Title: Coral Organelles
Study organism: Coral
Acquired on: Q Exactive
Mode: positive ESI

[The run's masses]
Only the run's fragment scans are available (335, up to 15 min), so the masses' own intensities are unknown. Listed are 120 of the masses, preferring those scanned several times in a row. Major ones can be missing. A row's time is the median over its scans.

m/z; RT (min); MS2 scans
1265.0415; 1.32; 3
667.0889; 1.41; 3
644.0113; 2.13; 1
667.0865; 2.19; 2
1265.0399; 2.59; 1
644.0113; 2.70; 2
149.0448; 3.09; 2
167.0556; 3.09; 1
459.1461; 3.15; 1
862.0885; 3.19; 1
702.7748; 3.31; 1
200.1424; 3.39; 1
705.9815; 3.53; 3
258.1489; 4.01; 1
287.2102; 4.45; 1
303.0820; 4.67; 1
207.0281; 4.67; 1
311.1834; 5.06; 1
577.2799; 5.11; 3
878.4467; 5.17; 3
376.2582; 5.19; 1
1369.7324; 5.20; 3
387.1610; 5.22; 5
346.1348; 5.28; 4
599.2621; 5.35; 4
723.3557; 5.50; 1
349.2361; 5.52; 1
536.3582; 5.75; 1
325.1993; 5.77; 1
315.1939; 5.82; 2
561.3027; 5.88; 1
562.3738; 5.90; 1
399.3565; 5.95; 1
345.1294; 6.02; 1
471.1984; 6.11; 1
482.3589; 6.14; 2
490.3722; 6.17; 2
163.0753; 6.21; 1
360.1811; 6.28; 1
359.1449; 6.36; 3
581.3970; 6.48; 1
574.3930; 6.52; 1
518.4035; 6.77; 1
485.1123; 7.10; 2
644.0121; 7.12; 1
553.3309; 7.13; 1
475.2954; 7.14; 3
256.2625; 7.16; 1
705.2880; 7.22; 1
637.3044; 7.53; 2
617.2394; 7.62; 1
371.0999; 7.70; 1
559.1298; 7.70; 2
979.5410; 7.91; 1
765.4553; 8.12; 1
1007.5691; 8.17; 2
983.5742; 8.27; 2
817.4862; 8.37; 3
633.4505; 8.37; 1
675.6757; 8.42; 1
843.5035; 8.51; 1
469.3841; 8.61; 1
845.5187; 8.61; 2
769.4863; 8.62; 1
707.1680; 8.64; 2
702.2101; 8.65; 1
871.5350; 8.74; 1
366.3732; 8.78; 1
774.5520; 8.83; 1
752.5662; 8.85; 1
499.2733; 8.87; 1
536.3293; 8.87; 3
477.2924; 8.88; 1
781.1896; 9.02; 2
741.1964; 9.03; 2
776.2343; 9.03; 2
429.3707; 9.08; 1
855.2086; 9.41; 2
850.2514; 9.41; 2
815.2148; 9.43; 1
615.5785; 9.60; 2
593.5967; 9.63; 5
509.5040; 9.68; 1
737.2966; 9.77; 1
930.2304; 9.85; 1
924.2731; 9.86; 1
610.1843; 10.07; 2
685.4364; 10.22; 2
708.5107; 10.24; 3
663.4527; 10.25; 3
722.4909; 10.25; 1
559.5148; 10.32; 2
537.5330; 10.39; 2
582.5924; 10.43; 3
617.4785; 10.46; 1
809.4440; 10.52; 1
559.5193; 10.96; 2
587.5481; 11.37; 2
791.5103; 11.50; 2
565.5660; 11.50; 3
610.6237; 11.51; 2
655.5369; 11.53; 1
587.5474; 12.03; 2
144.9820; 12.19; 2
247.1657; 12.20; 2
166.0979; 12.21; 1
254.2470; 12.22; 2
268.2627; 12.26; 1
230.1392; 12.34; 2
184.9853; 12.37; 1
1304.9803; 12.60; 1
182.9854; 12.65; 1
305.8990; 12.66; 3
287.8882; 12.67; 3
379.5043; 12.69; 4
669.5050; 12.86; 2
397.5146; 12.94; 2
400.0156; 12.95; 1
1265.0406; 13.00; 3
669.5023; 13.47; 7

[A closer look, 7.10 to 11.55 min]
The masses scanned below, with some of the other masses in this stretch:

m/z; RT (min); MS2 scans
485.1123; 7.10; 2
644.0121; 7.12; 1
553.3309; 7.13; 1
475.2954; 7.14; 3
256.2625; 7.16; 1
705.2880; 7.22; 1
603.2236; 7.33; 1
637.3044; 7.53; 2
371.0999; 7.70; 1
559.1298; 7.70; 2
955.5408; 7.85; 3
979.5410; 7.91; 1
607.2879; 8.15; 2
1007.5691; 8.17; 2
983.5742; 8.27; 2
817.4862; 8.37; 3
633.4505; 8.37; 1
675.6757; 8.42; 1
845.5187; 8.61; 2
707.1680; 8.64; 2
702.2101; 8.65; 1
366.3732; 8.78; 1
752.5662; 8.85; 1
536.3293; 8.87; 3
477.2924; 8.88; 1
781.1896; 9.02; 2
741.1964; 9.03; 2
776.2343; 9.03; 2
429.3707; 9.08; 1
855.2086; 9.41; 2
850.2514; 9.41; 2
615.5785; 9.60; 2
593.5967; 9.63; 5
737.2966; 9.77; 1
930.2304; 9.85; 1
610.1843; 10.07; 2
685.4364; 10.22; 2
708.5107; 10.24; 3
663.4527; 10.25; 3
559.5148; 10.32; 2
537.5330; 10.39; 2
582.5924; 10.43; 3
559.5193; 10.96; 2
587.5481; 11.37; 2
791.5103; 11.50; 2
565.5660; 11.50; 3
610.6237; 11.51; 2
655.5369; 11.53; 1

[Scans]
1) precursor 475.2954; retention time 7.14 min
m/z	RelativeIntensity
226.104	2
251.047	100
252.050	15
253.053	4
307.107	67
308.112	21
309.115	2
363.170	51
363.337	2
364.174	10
Best ion formula, uncertain: C28H44O4P+. A better scan would help confirm this.

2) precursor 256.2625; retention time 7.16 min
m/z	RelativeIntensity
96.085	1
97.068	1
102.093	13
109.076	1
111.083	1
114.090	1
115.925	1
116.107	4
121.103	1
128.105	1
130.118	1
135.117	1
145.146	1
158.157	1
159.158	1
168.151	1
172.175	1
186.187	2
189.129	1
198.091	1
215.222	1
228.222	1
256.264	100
Best ion formula, uncertain: C16H34NO+. A better scan would help confirm this.

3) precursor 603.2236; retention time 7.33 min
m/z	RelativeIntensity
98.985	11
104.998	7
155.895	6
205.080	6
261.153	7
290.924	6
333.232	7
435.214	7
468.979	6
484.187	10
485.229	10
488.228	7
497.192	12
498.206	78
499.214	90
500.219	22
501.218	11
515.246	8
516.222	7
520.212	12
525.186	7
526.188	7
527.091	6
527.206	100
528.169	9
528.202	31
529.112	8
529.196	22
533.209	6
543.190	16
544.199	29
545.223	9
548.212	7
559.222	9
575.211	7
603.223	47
Best ion formula, uncertain: C35H31N4O6+. (p = 0.57).
Peak assignments:
  603.223: precursor
  544.199: C34H28N2O5+•
  543.190: C34H27N2O5+ loss of CH4N2O
  533.209: C33H29N2O5+ loss of C2H2N2O
  528.202: C29H28N4O6+•
  520.212: C33H30NO5+ loss of C2HN3O
  515.246: C33H31N4O2+ loss of C2O4
  498.206: C34H28NO3+
  484.187: C28H26N3O5+
Candidates for C35H30N4O6 [M+H]+, with the chance of each:
  C=CC1=C(C)C2=NC1=CC1=C(C)C3=C(O)C(O)(C(=O)OC)C(=C4N=C(C=c5[nH]c(c(C=C)c5C)=C2)C(C)=C4C=CC(=O)O)C3=N1: 0.46
  none of these: 0.54

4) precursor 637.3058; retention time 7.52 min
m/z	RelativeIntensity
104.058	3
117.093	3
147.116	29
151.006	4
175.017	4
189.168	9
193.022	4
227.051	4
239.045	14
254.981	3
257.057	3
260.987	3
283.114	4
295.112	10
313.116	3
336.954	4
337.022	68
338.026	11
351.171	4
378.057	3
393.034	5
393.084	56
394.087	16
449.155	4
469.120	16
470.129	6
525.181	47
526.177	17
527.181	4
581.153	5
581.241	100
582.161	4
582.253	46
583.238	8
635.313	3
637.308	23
C33H51O8P2+; most likely C33H50O8P2 as [M+H]+. No structure assigned. A better scan would help confirm this. (p = 0.74).
Peak assignments:
  637.308: precursor
  582.253: C29H44O8P2+•
  581.241: C29H43O8P2+ loss of C4H8
  525.181: C25H35O8P2+
  295.112: C22H15O+
  239.045: C4H17O7P2+
  175.017: C6H8O4P+
Candidates for C33H50O8P2 [M+H]+, with the chance of each:
  CC(C)(C)c1ccc(OP2(=O)OCC3(CO2)COP(=O)(Oc2ccc(C(C)(C)C)cc2C(C)(C)C)OC3)c(C(C)(C)C)c1: 0.35
  none of these: 0.65

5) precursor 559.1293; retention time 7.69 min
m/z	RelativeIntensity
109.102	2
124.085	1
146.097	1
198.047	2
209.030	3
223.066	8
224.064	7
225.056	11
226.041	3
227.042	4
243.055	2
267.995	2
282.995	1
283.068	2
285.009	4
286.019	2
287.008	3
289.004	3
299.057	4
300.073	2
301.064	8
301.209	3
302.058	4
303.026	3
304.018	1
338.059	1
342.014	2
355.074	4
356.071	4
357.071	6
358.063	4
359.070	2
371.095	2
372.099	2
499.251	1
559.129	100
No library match. No confident formula. Low-mass fragments fit 146.097 C10H12N+.

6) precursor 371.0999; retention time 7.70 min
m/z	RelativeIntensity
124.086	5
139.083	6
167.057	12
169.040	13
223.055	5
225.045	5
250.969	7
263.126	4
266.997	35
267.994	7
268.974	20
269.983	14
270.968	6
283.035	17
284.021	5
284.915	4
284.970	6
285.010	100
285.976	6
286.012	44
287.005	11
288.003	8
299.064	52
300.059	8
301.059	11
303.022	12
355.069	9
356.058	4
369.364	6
Likely siloxane background ion. (p = 0.95)

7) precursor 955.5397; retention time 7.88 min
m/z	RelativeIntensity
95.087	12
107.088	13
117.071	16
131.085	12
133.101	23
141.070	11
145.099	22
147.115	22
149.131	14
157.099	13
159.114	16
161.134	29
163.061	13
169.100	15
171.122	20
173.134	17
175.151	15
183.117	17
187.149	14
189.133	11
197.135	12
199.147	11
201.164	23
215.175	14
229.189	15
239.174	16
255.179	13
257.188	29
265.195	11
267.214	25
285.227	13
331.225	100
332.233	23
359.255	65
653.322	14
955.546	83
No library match. No confident formula. Low-mass fragments fit 141.070 C11H9+, 133.101 C10H13+.

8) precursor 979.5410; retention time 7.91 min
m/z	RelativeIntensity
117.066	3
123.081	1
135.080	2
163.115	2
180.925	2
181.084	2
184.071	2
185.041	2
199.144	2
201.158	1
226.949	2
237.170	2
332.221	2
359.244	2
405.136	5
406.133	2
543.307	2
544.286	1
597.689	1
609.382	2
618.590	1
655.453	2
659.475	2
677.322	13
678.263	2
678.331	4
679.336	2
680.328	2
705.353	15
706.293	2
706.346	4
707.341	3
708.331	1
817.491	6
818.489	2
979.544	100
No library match. No confident formula. Neutral losses: C6H10O5 to 817.491. Low-mass fragments fit 117.066 C4H9N2O2+.

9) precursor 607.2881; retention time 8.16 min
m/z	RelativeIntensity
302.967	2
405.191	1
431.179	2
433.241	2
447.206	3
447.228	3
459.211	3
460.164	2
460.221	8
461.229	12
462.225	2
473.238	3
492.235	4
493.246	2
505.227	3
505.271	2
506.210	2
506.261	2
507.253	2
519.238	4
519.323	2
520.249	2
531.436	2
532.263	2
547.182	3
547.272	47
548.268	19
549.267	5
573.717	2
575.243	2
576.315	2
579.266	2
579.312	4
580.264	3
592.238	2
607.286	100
Best ion formula, uncertain: C33H44NaO9+.

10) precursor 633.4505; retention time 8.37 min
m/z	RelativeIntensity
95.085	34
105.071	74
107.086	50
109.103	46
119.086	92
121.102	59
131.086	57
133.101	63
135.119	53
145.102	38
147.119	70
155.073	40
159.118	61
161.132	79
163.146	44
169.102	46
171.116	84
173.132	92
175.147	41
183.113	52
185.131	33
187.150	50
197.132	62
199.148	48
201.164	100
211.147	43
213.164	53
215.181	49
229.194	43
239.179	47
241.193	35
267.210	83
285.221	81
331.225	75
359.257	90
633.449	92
Best ion formula, uncertain: C41H61O5+.
Peak assignments:
  633.449: precursor
  359.257: C23H35O3+
  285.221: C20H29O+
  267.210: C20H27+
  239.179: C18H23+
  229.194: C17H25+
  213.164: C16H21+
  201.164: C15H21+
  199.148: C15H19+
  197.132: C15H17+
  173.132: C13H17+
  171.116: C13H15+
  169.102: C13H13+
  133.101: C10H13+
  131.086: C10H11+
  121.102: C9H13+
  119.086: C9H11+
  107.086: C8H11+
  95.085: C7H11+

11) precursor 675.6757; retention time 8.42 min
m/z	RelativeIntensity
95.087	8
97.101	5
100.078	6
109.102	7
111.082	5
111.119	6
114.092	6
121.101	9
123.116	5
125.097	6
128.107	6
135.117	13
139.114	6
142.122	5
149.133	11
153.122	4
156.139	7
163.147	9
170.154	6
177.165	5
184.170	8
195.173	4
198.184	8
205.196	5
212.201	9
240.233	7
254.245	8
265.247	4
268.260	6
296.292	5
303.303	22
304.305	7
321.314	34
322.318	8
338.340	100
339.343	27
Best ion formula, uncertain: C44H87N2O2+. This ion alone may not settle the call.

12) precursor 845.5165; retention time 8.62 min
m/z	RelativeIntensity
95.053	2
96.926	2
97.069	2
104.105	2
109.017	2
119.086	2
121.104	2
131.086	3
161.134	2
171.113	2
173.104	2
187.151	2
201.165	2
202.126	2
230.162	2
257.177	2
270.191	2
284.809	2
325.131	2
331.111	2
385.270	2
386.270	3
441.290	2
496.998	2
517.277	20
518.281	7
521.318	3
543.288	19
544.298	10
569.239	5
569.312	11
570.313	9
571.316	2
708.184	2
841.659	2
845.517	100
Best ion formula, uncertain: C49H74NaO10+. A better scan would help confirm this.

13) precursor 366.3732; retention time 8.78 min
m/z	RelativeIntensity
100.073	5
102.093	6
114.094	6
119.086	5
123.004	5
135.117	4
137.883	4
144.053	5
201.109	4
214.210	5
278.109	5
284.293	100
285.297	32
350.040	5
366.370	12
Ion formula C24H48NO+; adduct and structure open. A better scan would help confirm this.

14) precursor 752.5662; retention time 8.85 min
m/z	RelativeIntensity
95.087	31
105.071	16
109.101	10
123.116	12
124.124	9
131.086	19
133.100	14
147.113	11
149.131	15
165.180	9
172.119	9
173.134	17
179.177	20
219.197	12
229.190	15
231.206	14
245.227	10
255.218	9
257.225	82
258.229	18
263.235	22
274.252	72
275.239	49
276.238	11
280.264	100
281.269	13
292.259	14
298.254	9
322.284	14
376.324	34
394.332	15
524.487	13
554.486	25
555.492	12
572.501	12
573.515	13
Best ion formula, uncertain: C43H78NO9+. A better scan would help confirm this.

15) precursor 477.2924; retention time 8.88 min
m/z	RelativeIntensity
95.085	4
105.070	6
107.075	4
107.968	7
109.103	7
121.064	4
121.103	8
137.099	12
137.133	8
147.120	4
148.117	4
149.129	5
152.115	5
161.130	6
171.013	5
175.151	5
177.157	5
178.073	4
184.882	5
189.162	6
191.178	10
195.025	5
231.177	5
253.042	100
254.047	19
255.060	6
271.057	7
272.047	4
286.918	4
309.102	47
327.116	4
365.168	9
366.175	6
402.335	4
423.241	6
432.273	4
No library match. No confident formula. Low-mass fragments fit 149.129 C6H17N2O2+, 105.070 C8H9+.

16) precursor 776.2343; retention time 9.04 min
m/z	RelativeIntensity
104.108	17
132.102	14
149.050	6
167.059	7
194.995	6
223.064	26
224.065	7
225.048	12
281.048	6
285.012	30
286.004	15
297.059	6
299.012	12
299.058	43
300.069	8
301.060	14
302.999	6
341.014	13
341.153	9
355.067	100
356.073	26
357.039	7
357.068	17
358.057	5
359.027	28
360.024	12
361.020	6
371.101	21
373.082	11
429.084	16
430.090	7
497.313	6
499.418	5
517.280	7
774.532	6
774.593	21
Likely siloxane background ion. (p = 0.95)

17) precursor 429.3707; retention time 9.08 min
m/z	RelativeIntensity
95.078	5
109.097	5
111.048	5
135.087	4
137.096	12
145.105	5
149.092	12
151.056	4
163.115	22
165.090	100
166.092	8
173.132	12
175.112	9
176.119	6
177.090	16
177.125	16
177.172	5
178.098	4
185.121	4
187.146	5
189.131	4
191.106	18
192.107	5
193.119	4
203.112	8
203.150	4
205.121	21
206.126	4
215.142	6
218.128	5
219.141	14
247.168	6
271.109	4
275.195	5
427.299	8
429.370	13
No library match. No confident formula. Low-mass fragments fit 173.132 C13H17+, 149.092 C5H13N2O3+, 137.096 C9H13O+.

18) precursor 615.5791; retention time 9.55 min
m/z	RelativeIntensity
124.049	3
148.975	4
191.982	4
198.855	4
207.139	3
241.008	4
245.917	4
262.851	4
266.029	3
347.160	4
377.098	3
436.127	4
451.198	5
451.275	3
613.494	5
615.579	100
Best ion formula, uncertain: C38H76N2NaO2+. This ion alone may not settle the call.

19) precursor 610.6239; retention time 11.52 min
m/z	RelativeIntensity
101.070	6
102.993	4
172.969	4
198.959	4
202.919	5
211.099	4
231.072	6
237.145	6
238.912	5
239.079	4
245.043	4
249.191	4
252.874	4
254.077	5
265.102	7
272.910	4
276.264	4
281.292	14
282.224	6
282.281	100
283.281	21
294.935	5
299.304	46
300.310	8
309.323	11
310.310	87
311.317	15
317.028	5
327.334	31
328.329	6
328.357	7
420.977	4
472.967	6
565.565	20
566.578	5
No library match. No confident formula. Neutral losses: C2H7N to 565.565. Low-mass fragments fit 101.070 C4H9N2O+.

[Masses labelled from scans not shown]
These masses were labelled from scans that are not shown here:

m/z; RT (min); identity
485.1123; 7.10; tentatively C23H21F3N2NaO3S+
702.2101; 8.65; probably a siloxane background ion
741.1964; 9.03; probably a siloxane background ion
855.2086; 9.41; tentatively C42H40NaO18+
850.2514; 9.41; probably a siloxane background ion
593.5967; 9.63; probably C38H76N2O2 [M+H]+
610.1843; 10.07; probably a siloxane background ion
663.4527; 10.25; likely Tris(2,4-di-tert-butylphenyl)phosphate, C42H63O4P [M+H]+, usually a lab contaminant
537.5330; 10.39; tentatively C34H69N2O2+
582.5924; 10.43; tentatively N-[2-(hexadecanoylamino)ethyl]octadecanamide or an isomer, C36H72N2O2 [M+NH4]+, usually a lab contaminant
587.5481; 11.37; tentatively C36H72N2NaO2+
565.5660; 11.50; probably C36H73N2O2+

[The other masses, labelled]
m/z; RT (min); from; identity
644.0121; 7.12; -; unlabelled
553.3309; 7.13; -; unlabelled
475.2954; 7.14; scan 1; tentatively C28H44O4P+
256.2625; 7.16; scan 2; tentatively C16H34NO+
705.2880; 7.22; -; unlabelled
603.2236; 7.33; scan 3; tentatively C35H31N4O6+
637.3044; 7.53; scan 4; probably C33H50O8P2 [M+H]+
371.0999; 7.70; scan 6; probably a siloxane background ion
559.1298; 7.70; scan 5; unlabelled
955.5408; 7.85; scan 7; unlabelled
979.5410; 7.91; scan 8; unlabelled
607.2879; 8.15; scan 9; tentatively C33H44NaO9+
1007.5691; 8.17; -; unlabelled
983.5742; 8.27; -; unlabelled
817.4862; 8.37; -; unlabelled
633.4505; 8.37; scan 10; tentatively C41H61O5+
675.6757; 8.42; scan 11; tentatively C44H87N2O2+
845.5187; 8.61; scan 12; tentatively C49H74NaO10+
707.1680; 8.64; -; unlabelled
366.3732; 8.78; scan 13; probably C24H48NO+
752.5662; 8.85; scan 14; tentatively C43H78NO9+
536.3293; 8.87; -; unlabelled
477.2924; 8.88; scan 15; unlabelled
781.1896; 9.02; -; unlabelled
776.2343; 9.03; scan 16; probably a siloxane background ion
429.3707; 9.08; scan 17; unlabelled
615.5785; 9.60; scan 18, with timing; probably [M+Na]+ of the molecule that gives 593.5967 (C38H76N2O2)
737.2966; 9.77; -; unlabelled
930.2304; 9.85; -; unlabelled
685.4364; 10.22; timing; probably [M+Na]+ of the molecule that gives 663.4527 (likely Tris(2,4-di-tert-butylphenyl)phosphate), usually a lab contaminant
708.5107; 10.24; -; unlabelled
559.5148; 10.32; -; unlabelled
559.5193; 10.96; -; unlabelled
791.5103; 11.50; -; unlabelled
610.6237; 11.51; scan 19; unlabelled
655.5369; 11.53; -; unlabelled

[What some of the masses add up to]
- At 9.63 min, 2 masses probably come from one molecule, C38H76N2O2: 593.5967 [M+H]+ and 615.5785 [M+Na]+.
- At 10.25 min, 2 masses probably come from one molecule, likely Tris(2,4-di-tert-butylphenyl)phosphate (C42H63O4P), usually a lab contaminant: 663.4527 [M+H]+ and 685.4364 [M+Na]+.